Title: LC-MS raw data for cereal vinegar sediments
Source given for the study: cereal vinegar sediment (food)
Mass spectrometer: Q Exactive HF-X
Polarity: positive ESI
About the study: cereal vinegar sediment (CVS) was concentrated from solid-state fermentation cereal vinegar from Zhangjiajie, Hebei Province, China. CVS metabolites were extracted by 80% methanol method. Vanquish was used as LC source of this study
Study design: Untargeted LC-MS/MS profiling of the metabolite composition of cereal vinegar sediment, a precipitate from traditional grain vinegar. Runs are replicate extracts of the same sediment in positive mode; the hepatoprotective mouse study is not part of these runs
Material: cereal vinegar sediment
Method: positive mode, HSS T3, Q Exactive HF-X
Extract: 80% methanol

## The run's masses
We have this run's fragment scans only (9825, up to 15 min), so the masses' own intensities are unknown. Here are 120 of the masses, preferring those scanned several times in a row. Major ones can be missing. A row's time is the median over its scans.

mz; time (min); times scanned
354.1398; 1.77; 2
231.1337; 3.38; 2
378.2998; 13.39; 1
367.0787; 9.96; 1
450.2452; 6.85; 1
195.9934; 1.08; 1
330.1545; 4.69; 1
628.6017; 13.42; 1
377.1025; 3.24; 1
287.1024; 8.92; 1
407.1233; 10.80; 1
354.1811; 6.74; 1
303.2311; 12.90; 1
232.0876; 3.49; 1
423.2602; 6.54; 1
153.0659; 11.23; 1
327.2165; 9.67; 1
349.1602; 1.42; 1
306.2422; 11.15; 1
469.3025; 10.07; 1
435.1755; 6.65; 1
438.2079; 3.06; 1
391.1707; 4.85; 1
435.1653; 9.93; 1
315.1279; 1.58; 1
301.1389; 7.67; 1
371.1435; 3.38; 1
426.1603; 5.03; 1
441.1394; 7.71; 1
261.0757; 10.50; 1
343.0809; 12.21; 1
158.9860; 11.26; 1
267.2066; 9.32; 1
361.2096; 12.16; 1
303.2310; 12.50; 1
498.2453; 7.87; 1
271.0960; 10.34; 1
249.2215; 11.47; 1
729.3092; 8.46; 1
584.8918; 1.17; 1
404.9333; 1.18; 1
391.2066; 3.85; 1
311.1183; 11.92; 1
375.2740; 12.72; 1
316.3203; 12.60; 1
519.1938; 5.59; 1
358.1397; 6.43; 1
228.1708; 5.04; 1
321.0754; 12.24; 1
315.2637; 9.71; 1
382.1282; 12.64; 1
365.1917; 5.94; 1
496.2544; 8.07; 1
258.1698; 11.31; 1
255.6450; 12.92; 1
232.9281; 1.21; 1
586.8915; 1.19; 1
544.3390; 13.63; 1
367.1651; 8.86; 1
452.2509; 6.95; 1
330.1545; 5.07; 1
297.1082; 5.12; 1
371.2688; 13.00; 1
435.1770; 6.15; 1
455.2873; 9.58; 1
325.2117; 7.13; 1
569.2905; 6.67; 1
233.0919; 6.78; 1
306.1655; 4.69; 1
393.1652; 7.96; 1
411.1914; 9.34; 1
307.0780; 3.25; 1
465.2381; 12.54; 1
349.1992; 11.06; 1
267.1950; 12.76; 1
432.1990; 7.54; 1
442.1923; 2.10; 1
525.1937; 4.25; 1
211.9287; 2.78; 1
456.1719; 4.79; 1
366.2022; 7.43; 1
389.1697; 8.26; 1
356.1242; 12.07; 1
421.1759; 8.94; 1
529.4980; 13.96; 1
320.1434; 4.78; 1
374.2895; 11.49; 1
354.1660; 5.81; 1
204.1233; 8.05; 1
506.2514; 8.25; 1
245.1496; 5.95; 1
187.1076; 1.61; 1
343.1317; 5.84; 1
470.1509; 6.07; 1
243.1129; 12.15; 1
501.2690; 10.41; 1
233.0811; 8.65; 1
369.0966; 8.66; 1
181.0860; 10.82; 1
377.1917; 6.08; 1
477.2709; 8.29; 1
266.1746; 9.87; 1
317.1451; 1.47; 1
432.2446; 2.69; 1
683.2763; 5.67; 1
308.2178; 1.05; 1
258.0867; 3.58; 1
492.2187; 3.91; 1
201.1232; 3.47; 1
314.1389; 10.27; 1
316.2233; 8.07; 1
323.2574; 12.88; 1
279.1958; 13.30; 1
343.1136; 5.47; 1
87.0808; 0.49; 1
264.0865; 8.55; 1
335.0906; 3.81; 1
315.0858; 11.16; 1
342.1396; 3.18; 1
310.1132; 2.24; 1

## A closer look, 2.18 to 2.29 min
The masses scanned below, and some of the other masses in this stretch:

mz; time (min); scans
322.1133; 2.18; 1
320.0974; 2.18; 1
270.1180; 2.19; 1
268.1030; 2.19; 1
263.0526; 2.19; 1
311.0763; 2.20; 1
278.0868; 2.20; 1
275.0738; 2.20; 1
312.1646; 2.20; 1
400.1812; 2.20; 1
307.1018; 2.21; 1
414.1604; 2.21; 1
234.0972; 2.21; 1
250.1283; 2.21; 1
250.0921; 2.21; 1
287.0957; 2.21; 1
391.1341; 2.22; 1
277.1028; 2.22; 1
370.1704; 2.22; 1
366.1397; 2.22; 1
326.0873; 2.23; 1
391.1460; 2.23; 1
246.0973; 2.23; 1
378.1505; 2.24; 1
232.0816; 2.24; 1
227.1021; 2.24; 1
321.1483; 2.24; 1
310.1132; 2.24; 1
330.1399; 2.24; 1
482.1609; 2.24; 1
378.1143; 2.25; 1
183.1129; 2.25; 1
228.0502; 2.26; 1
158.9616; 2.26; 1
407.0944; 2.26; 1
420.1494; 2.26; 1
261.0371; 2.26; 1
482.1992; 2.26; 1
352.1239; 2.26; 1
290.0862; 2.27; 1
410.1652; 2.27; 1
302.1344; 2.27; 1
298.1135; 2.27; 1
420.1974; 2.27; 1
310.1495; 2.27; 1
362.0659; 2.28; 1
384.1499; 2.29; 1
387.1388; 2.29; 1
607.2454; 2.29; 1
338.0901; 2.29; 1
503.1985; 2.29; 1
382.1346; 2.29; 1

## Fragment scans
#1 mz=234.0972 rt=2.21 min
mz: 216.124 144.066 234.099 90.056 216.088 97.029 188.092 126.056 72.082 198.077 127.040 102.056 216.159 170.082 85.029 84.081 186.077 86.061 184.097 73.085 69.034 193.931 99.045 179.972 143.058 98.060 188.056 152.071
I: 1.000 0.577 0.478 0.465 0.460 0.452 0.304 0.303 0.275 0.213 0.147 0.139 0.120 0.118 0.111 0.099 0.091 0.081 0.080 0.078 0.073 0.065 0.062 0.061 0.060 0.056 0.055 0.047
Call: Ion formula C9H16NO6+; adduct and structure open. Estimated probability 1.00.
Peaks: m/z 69.034 C4H5O+ (loss of C5H11NO5); m/z 72.082 C4H10N+ (loss of C5H6O6); m/z 84.081 C5H10N+ (loss of C4H6O6); m/z 85.029 C4H5O2+ (loss of C5H11NO4); m/z 86.061 C4H8NO+ (loss of C5H8O5); m/z 90.056 C3H8NO2+ (loss of C6H8O4); m/z 97.029 C5H5O2+ (loss of C4H11NO4); m/z 98.060 C5H8NO+ (loss of C4H8O5); m/z 99.045 C5H7O2+ (loss of C4H9NO4); m/z 102.056 C4H8NO2+ (loss of C5H8O4); m/z 126.056 C6H8NO2+ (loss of C3H8O4); m/z 127.040 C6H7O3+ (loss of C3H9NO3); m/z 144.066 C6H10NO3+ (loss of C3H6O3); m/z 152.071 C8H10NO2+; m/z 170.082 C8H12NO3+ (loss of CH2O2 + H2O); m/z 186.077 C8H12NO4+ (loss of CH4O2); m/z 188.056 C7H10NO5+ (loss of C2H6O); m/z 188.092 C8H14NO4+ (loss of CH2O2); m/z 198.077 C9H12NO4+ (loss of 2 H2O); m/z 216.088 C9H14NO5+ (loss of H2O); m/z 234.099 C9H16NO6+ precursor

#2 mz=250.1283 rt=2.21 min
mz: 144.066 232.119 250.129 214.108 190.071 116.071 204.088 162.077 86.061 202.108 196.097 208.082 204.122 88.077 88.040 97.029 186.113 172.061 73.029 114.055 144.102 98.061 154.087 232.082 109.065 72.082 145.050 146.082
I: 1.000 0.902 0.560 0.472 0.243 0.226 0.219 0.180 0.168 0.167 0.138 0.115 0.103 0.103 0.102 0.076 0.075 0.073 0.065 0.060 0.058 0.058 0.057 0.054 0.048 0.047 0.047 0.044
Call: Ion C10H20NO6+, likely [M+H]+ of C10H19NO6; structure open. Estimated probability 0.90.
Peaks: m/z 72.082 C4H10N+ (loss of C6H10O6); m/z 73.029 C3H5O2+ (loss of C7H15NO4); m/z 86.061 C4H8NO+ (loss of C6H12O5); m/z 88.040 C3H6NO2+ (loss of C7H14O4); m/z 88.077 C4H10NO+ (loss of C6H10O5); m/z 97.029 C5H5O2+; m/z 98.061 C5H8NO+ (loss of C5H12O5); m/z 109.065 C7H9O+; m/z 114.055 C5H8NO2+ (loss of C5H12O4); m/z 116.071 C5H10NO2+ (loss of C5H10O4); m/z 144.066 C6H10NO3+ (loss of C4H10O3); m/z 144.102 C7H14NO2+ (loss of C3H6O4); m/z 145.050 C6H9O4+ (loss of C4H11NO2); m/z 146.082 C6H12NO3+ (loss of C4H8O3); m/z 154.087 C8H12NO2+; m/z 162.077 C6H12NO4+ (loss of C4H8O2); m/z 172.061 C7H10NO4+; m/z 186.113 C9H16NO3+ (loss of CH2O2 + H2O); m/z 190.071 C7H12NO5+ (loss of C3H8O); m/z 196.097 C10H14NO3+ (loss of 3 H2O); m/z 202.108 C9H16NO4+ (loss of CH4O2); m/z 204.088 C8H14NO5+ (loss of C2H6O); m/z 208.082 C7H14NO6+ (loss of C3H6); m/z 214.108 C10H16NO4+ (loss of 2 H2O); m/z 232.119 C10H18NO5+ (loss of H2O); m/z 250.129 C10H20NO6+ precursor

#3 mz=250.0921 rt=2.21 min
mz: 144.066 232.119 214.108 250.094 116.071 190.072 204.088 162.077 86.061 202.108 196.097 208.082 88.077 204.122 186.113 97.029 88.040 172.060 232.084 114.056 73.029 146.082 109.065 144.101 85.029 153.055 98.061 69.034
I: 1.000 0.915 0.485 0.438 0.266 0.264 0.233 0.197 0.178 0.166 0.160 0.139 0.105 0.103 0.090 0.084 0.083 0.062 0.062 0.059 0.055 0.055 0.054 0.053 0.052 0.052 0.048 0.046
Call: Ion formula C9H16NO7+; adduct and structure open. Estimated probability 0.91.
Peaks: m/z 69.034 C4H5O+ (loss of C5H11NO6); m/z 73.029 C3H5O2+ (loss of C6H11NO5); m/z 85.029 C4H5O2+ (loss of C5H11NO5); m/z 86.061 C4H8NO+ (loss of C5H8O6); m/z 88.040 C3H6NO2+ (loss of C6H10O5); m/z 88.077 C4H10NO+ (loss of C5H6O6); m/z 97.029 C5H5O2+ (loss of C4H11NO5); m/z 98.061 C5H8NO+ (loss of C4H8O6); m/z 109.065 C7H9O+ (loss of C2H7NO6); m/z 114.056 C5H8NO2+ (loss of C4H8O5); m/z 116.071 C5H10NO2+ (loss of C4H6O5); m/z 144.066 C6H10NO3+ (loss of C3H6O4); m/z 146.082 C6H12NO3+ (loss of C3H4O4); m/z 153.055 C8H9O3+; m/z 162.077 C6H12NO4+ (loss of C3H4O3); m/z 172.060 C7H10NO4+ (loss of C2H6O3); m/z 190.072 C7H12NO5+ (loss of C2H4O2); m/z 204.088 C8H14NO5+ (loss of CH2O2); m/z 208.082 C7H14NO6+ (loss of C2H2O); m/z 250.094 C9H16NO7+ precursor

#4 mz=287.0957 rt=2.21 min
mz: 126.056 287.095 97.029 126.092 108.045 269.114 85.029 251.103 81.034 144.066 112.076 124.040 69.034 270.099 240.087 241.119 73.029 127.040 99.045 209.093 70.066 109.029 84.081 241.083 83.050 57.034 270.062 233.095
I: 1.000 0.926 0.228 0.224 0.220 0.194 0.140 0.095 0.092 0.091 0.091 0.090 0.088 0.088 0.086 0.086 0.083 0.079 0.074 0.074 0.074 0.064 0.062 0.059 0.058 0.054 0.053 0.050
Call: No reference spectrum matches. No confident formula. Low-mass fragments fit 127.040 C6H7O3+, 109.029 C6H5O2+, 108.045 C6H6NO+, 99.045 C5H7O2+, 97.029 C5H5O2+, 85.029 C4H5O2+, 84.081 C5H10N+, 83.050 C5H7O+, 81.034 C5H5O+, 73.029 C3H5O2+, 70.066 C4H8N+, 69.034 C4H5O+, 57.034 C3H5O+.

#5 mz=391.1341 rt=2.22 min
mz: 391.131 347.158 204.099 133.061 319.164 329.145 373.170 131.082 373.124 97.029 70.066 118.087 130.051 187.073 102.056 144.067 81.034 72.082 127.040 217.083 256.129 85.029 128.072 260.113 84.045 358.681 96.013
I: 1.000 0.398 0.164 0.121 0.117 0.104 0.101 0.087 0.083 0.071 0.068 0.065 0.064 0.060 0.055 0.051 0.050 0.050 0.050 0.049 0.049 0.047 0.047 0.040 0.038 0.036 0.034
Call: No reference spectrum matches. No confident formula. Low-mass fragments fit 144.067 C6H10NO3+, 131.082 C5H11N2O2+, 130.051 C5H8NO3+, 128.072 C6H10NO2+, 127.040 C6H7O3+, 118.087 C5H12NO2+, 102.056 C4H8NO2+, 97.029 C5H5O2+, 85.029 C4H5O2+, 84.045 C4H6NO+, 81.034 C5H5O+.

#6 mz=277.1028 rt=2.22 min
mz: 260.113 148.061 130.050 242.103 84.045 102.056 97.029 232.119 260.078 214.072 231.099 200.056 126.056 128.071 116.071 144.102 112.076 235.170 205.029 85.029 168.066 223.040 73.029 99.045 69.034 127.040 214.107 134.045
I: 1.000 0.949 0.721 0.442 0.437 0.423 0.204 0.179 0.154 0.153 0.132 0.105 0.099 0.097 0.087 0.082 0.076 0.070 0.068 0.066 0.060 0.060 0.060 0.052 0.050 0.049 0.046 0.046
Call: Ion formula C10H17N2O7+; adduct and structure open. Estimated probability 1.00.
Peaks: m/z 69.034 C4H5O+; m/z 73.029 C3H5O2+; m/z 84.045 C4H6NO+ (loss of C6H11NO6); m/z 85.029 C4H5O2+ (loss of C6H12N2O5); m/z 97.029 C5H5O2+ (loss of C5H12N2O5); m/z 99.045 C5H7O2+ (loss of C5H10N2O5); m/z 102.056 C4H8NO2+ (loss of C6H9NO5); m/z 112.076 C6H10NO+ (loss of C4H7NO6); m/z 116.071 C5H10NO2+ (loss of C5H7NO5); m/z 126.056 C6H8NO2+ (loss of C4H9NO5); m/z 127.040 C6H7O3+ (loss of C4H10N2O4); m/z 128.071 C6H10NO2+ (loss of C4H7NO5); m/z 130.050 C5H8NO3+ (loss of C5H9NO4); m/z 134.045 C4H8NO4+ (loss of C6H9NO3); m/z 144.102 C7H14NO2+ (loss of C3H3NO5); m/z 148.061 C5H10NO4+ (loss of C5H7NO3); m/z 168.066 C8H10NO3+ (loss of C2H7NO4); m/z 200.056 C8H10NO5+ (loss of C2H7NO2); m/z 214.072 C9H12NO5+ (loss of CH5NO2); m/z 231.099 C9H15N2O5+ (loss of CH2O2); m/z 260.078 C10H14NO7+ (loss of NH3)

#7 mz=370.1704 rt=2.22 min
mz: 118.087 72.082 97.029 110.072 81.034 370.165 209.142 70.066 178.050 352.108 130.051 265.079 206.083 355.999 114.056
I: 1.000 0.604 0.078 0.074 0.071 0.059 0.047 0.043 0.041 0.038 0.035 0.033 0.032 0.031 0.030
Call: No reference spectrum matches. Formula candidates: C14H28NO10+, score 0.81. If C14H28NO10+: peaks explained: 178.050 C9H8NO3+, 97.029 C5H5O2+, 81.034 C5H5O+.

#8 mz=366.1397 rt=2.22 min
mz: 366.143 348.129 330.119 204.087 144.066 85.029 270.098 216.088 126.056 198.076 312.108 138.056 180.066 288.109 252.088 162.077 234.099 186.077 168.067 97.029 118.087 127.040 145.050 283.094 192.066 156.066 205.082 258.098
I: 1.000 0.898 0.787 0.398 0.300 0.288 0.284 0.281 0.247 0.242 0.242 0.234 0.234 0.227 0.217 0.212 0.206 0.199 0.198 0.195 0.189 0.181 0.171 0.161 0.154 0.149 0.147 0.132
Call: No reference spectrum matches. No confident formula. Losses from the precursor: C5H8O4 to 234.099, C6H12O6 to 186.077. Low-mass fragments fit 168.067 C8H10NO3+, 145.050 C6H9O4+, 144.066 C6H10NO3+, 138.056 C7H8NO2+, 127.040 C6H7O3+, 126.056 C6H8NO2+, 118.087 C5H12NO2+, 97.029 C5H5O2+, 85.029 C4H5O2+.

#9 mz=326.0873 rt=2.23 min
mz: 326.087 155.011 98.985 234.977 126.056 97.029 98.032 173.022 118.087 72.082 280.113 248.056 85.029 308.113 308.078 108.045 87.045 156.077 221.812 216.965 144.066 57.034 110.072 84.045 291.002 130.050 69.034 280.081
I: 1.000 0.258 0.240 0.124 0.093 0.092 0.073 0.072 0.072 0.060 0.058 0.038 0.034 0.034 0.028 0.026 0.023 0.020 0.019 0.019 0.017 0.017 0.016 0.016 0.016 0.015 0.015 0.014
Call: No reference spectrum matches. No confident formula. Losses from the precursor: H2O to 308.078. Low-mass fragments fit 156.077 C6H10N3O2+, 144.066 C6H10NO3+, 126.056 C6H8NO2+, 118.087 C5H12NO2+, 110.072 C5H8N3+, 108.045 C6H6NO+, 97.029 C5H5O2+, 87.045 C4H7O2+, 85.029 C4H5O2+, 84.045 C4H6NO+, 72.082 C4H10N+, 69.034 C4H5O+, 57.034 C3H5O+.

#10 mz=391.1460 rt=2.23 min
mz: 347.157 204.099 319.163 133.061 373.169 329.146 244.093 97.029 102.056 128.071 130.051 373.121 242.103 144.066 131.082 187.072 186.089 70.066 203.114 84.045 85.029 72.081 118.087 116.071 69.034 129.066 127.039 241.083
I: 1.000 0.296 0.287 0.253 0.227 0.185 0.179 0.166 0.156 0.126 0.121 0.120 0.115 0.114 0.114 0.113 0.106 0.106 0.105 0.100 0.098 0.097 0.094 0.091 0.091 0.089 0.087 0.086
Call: Ion C14H23N4O9+, likely [M+H]+ of C14H22N4O9; structure open. A better scan would help confirm this. Estimated probability 0.79.
Peaks: m/z 69.034 C4H5O+; m/z 70.066 C4H8N+; m/z 72.081 C4H10N+; m/z 84.045 C4H6NO+; m/z 85.029 C4H5O2+; m/z 97.029 C5H5O2+; m/z 102.056 C4H8NO2+; m/z 116.071 C5H10NO2+; m/z 118.087 C5H12NO2+; m/z 127.039 C6H7O3+; m/z 128.071 C6H10NO2+; m/z 129.066 C5H9N2O2+; m/z 130.051 C5H8NO3+; m/z 131.082 C5H11N2O2+; m/z 133.061 C4H9N2O3+; m/z 144.066 C6H10NO3+; m/z 187.072 C7H11N2O4+; m/z 203.114 C7H15N4O3+ (loss of C7H8O6); m/z 204.099 C7H14N3O4+ (loss of C7H9NO5); m/z 241.083 C10H13N2O5+ (loss of C4H10N2O4); m/z 242.103 C11H16NO5+ (loss of C3H7N3O4); m/z 244.093 C9H14N3O5+ (loss of C5H9NO4); m/z 319.163 C12H23N4O6+ (loss of C2O3); m/z 329.146 C13H21N4O6+ (loss of CH2O3); m/z 347.157 C13H23N4O7+ (loss of CO2)

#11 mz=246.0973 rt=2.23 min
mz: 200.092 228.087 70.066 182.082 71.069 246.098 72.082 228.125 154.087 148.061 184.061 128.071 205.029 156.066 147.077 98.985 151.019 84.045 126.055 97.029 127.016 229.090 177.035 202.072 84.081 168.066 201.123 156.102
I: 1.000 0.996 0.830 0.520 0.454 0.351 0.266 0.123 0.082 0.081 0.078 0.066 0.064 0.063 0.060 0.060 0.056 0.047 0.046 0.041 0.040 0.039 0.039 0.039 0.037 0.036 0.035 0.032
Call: Ion formula C10H16NO6+; adduct and structure open. Estimated probability 1.00.
Peaks: m/z 70.066 C4H8N+ (loss of C6H8O6); m/z 72.082 C4H10N+ (loss of C6H6O6); m/z 84.045 C4H6NO+ (loss of C6H10O5); m/z 97.029 C5H5O2+ (loss of C5H11NO4); m/z 126.055 C6H8NO2+ (loss of C4H8O4); m/z 128.071 C6H10NO2+ (loss of C4H6O4); m/z 148.061 C5H10NO4+ (loss of C5H6O2); m/z 154.087 C8H12NO2+ (loss of C2H4O4); m/z 156.066 C7H10NO3+ (loss of C3H6O3); m/z 182.082 C9H12NO3+ (loss of CH2O2 + H2O); m/z 184.061 C8H10NO4+ (loss of C2H6O2); m/z 200.092 C9H14NO4+ (loss of CH2O2); m/z 228.087 C10H14NO5+ (loss of H2O); m/z 246.098 C10H16NO6+ precursor

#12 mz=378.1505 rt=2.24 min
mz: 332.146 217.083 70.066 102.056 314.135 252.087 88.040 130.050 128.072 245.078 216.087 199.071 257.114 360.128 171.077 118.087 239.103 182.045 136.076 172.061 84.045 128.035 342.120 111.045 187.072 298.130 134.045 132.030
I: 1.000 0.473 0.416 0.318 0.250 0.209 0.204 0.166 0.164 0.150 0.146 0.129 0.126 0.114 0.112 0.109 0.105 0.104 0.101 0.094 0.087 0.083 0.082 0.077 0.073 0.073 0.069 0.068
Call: Ion C14H24N3O9+, likely [M+H]+ of C14H23N3O9; structure open. Estimated probability 0.82.
Peaks: m/z 70.066 C4H8N+; m/z 84.045 C4H6NO+; m/z 88.040 C3H6NO2+; m/z 102.056 C4H8NO2+; m/z 111.045 C6H7O2+; m/z 118.087 C5H12NO2+; m/z 128.035 C5H6NO3+; m/z 128.072 C6H10NO2+; m/z 130.050 C5H8NO3+; m/z 132.030 C4H6NO4+; m/z 134.045 C4H8NO4+; m/z 136.076 C8H10NO+; m/z 171.077 C7H11N2O3+; m/z 172.061 C7H10NO4+; m/z 182.045 C8H8NO4+ (loss of C6H16N2O5); m/z 187.072 C7H11N2O4+ (loss of C7H13NO5); m/z 199.071 C8H11N2O4+ (loss of C6H13NO5); m/z 217.083 C8H13N2O5+ (loss of C6H11NO4); m/z 239.103 C11H15N2O4+ (loss of C3H9NO5); m/z 245.078 C9H13N2O6+ (loss of C5H11NO3); m/z 252.087 C12H14NO5+; m/z 257.114 C11H17N2O5+ (loss of C3H7NO4); m/z 314.135 C13H20N3O6+ (loss of CH2O2 + H2O); m/z 332.146 C13H22N3O7+ (loss of CH2O2)

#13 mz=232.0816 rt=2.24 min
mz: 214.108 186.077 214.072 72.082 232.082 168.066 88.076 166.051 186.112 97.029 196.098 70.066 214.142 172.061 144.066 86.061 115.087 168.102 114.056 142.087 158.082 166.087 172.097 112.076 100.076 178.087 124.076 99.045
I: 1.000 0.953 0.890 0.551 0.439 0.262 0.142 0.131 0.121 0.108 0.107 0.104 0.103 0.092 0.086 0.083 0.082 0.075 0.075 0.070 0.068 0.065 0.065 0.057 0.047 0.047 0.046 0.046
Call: Ion formula C9H14NO6+; adduct and structure open. Estimated probability 1.00. Likely class: Carboxylic acids and derivatives.
Peaks: m/z 70.066 C4H8N+ (loss of C5H6O6); m/z 72.082 C4H10N+ (loss of C5H4O6); m/z 86.061 C4H8NO+ (loss of C5H6O5); m/z 88.076 C4H10NO+ (loss of C5H4O5); m/z 97.029 C5H5O2+ (loss of C4H9NO4); m/z 99.045 C5H7O2+ (loss of C4H7NO4); m/z 100.076 C5H10NO+ (loss of C4H4O5); m/z 112.076 C6H10NO+ (loss of C3H4O5); m/z 114.056 C5H8NO2+ (loss of C4H6O4); m/z 124.076 C7H10NO+ (loss of C2H4O5); m/z 142.087 C7H12NO2+ (loss of C2H2O4); m/z 144.066 C6H10NO3+ (loss of C3H4O3); m/z 158.082 C7H12NO3+ (loss of C2H2O3); m/z 166.051 C8H8NO3+; m/z 168.066 C8H10NO3+ (loss of CH2O2 + H2O); m/z 172.061 C7H10NO4+ (loss of C2H4O2); m/z 186.077 C8H12NO4+ (loss of CH2O2); m/z 214.072 C9H12NO5+ (loss of H2O); m/z 232.082 C9H14NO6+ precursor

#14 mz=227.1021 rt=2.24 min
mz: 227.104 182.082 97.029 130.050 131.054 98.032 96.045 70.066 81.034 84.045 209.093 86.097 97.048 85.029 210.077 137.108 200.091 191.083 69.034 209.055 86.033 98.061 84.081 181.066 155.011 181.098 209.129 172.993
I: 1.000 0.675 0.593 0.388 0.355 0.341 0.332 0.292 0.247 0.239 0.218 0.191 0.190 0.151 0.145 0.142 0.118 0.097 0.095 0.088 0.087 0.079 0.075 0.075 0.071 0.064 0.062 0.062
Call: Ion formula C10H15N2O4+; adduct and structure open. Estimated probability 1.00.
Peaks: m/z 69.034 C4H5O+ (loss of C6H10N2O3); m/z 70.066 C4H8N+ (loss of C6H7NO4); m/z 81.034 C5H5O+ (loss of C5H10N2O3); m/z 84.045 C4H6NO+ (loss of C6H9NO3); m/z 84.081 C5H10N+ (loss of C5H5NO4); m/z 85.029 C4H5O2+ (loss of C6H10N2O2); m/z 86.097 C5H12N+ (loss of C5H3NO4); m/z 96.045 C5H6NO+ (loss of C5H9NO3); m/z 97.029 C5H5O2+ (loss of C5H10N2O2); m/z 98.061 C5H8NO+ (loss of C5H7NO3); m/z 130.050 C5H8NO3+ (loss of C5H7NO); m/z 137.108 C8H13N2+ (loss of C2H2O4); m/z 181.098 C9H13N2O2+ (loss of CH2O2); m/z 182.082 C9H12NO3+ (loss of CH3NO); m/z 191.083 C10H11N2O2+ (loss of 2 H2O); m/z 209.093 C10H13N2O3+ (loss of H2O); m/z 210.077 C10H12NO4+ (loss of NH3); m/z 227.104 C10H15N2O4+ precursor

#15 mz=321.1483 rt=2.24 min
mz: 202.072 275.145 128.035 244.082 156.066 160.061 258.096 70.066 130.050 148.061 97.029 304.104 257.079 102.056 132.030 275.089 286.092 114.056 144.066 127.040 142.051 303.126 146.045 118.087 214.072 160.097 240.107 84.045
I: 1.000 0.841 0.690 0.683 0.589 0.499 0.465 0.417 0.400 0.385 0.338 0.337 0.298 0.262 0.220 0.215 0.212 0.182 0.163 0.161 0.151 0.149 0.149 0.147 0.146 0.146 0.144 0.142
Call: Ion formula probably C12H22N3O7+. The selected precursor is its M+1 isotope peak. Estimated probability 0.73.

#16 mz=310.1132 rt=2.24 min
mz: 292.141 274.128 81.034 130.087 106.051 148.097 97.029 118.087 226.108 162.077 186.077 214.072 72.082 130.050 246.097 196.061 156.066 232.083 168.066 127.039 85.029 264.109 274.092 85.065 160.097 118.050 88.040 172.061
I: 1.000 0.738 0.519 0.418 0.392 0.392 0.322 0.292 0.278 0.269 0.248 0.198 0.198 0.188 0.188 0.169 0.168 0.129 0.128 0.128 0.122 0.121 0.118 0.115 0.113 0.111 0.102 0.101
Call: Ion C11H20NO9+, likely [M+H]+ of C11H19NO9; structure open. Estimated probability 0.74.
Peaks: m/z 72.082 C4H10N+; m/z 81.034 C5H5O+; m/z 85.029 C4H5O2+; m/z 85.065 C5H9O+; m/z 88.040 C3H6NO2+; m/z 97.029 C5H5O2+; m/z 106.051 C3H8NO3+; m/z 118.050 C4H8NO3+ (loss of C7H12O6); m/z 118.087 C5H12NO2+ (loss of C6H8O7); m/z 127.039 C6H7O3+ (loss of C5H13NO6); m/z 130.050 C5H8NO3+ (loss of C6H12O6); m/z 130.087 C6H12NO2+ (loss of C5H8O7); m/z 148.097 C6H14NO3+ (loss of C5H6O6); m/z 156.066 C7H10NO3+ (loss of C4H10O6); m/z 160.097 C7H14NO3+ (loss of C4H6O6); m/z 162.077 C6H12NO4+ (loss of C5H8O5); m/z 168.066 C8H10NO3+; m/z 172.061 C7H10NO4+ (loss of C4H10O5); m/z 186.077 C8H12NO4+ (loss of C3H8O5); m/z 196.061 C9H10NO4+; m/z 214.072 C9H12NO5+; m/z 232.083 C9H14NO6+ (loss of C2H6O3); m/z 264.109 C10H18NO7+ (loss of CH2O2); m/z 274.092 C11H16NO7+ (loss of 2 H2O)

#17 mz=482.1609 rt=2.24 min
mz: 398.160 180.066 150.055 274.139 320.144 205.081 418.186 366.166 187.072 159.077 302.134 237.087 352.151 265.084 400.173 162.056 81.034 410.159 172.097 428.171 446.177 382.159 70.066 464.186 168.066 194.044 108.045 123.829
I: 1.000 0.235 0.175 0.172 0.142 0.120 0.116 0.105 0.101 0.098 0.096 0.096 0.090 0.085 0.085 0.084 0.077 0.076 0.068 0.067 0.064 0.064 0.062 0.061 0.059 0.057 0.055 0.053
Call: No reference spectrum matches. No confident formula. Low-mass fragments fit 159.077 C6H11N2O3+, 108.045 C6H6NO+, 81.034 C5H5O+, 70.066 C4H8N+.

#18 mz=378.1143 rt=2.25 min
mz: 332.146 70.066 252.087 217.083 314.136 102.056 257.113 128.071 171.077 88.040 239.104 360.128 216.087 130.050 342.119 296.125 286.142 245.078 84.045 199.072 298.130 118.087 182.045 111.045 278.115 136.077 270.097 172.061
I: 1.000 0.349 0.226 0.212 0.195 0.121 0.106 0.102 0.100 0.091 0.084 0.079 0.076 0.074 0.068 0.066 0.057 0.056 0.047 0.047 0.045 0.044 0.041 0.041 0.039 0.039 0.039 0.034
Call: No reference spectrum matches. No confident formula. Low-mass fragments fit 171.077 C7H11N2O3+, 130.050 C5H8NO3+, 128.071 C6H10NO2+, 102.056 C4H8NO2+, 88.040 C3H6NO2+, 70.066 C4H8N+.

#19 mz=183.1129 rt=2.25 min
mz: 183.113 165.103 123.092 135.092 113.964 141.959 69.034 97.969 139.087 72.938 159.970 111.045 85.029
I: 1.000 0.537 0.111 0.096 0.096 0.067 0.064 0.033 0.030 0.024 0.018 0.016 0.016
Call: Ion formula C9H15N2O2+; adduct and structure open. Estimated probability 0.99.
Peaks: m/z 69.034 C4H5O+ (loss of C5H10N2O); m/z 123.092 C7H11N2+ (loss of C2H4O2); m/z 135.092 C8H11N2+ (loss of CH4O2); m/z 139.087 C7H11N2O+ (loss of C2H4O); m/z 165.103 C9H13N2O+ (loss of H2O); m/z 183.113 C9H15N2O2+ precursor

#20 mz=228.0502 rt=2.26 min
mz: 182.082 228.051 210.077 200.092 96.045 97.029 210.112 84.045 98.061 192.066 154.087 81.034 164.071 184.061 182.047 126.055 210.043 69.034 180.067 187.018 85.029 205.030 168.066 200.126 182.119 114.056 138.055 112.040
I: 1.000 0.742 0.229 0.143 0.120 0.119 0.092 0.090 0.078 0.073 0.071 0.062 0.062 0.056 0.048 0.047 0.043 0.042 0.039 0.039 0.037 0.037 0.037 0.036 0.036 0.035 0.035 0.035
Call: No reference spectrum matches. No confident formula. Low-mass fragments fit 98.061 C5H8NO+, 97.029 C5H5O2+, 96.045 C5H6NO+, 84.045 C4H6NO+, 81.034 C5H5O+.

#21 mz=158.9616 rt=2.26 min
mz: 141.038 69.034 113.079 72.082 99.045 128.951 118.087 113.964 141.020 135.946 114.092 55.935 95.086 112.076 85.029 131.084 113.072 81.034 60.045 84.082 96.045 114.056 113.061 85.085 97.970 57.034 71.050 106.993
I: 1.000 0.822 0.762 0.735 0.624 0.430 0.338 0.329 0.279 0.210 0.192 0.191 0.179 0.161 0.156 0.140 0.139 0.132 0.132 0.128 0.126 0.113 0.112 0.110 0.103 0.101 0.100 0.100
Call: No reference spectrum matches. No confident formula. Losses from the precursor: CH2O to 128.951.

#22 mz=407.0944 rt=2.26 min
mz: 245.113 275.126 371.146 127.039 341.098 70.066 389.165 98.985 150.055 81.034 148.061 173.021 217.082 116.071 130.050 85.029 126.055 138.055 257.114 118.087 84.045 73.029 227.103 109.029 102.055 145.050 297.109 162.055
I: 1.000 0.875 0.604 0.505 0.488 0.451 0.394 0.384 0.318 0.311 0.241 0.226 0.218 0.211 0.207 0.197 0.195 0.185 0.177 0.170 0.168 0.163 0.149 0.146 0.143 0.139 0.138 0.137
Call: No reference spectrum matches. No confident formula. Low-mass fragments fit 138.055 C7H8NO2+, 130.050 C5H8NO3+, 127.039 C6H7O3+, 118.087 C5H12NO2+, 116.071 C5H10NO2+, 109.029 C6H5O2+, 102.055 C4H8NO2+, 85.029 C4H5O2+, 84.045 C4H6NO+, 81.034 C5H5O+, 73.029 C3H5O2+, 70.066 C4H8N+.

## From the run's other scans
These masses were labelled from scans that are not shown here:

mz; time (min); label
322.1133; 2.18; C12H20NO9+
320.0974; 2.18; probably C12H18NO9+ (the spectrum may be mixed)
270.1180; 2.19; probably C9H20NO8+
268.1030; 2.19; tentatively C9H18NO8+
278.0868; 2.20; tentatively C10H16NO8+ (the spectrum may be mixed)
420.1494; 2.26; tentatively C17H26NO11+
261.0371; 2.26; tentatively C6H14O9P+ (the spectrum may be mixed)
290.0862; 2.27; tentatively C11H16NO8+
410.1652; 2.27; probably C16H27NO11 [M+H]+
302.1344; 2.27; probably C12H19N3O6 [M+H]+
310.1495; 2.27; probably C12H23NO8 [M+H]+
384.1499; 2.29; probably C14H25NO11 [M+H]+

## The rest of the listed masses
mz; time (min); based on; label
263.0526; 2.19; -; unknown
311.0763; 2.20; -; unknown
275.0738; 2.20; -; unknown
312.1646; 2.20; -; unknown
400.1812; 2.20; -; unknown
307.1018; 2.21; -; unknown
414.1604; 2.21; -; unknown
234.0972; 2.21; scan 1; C9H16NO6+
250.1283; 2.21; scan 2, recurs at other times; probably C10H19NO6 [M+H]+ (perhaps background, or a peak's tail)
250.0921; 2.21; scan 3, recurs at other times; C9H16NO7+ (perhaps background, or a peak's tail)
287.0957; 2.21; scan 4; unknown
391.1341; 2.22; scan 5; unknown
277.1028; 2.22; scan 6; C10H17N2O7+
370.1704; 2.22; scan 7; unknown
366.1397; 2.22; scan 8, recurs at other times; unknown (perhaps background, or a peak's tail)
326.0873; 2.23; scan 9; unknown
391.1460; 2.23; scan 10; probably C14H22N4O9 [M+H]+
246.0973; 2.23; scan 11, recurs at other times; C10H16NO6+ (perhaps background, or a peak's tail)
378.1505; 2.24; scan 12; probably C14H23N3O9 [M+H]+
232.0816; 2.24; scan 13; C9H14NO6+
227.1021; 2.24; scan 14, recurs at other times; C10H15N2O4+ (perhaps background, or a peak's tail)
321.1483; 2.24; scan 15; perhaps an isotope peak of C12H22N3O7+
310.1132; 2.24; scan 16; probably C11H19NO9 [M+H]+
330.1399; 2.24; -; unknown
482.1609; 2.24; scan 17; unknown
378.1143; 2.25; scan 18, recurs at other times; unknown (perhaps background, or a peak's tail)
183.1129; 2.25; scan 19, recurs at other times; C9H15N2O2+ (perhaps background, or a peak's tail)
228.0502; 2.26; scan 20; unknown
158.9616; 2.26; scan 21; unknown
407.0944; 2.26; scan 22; unknown
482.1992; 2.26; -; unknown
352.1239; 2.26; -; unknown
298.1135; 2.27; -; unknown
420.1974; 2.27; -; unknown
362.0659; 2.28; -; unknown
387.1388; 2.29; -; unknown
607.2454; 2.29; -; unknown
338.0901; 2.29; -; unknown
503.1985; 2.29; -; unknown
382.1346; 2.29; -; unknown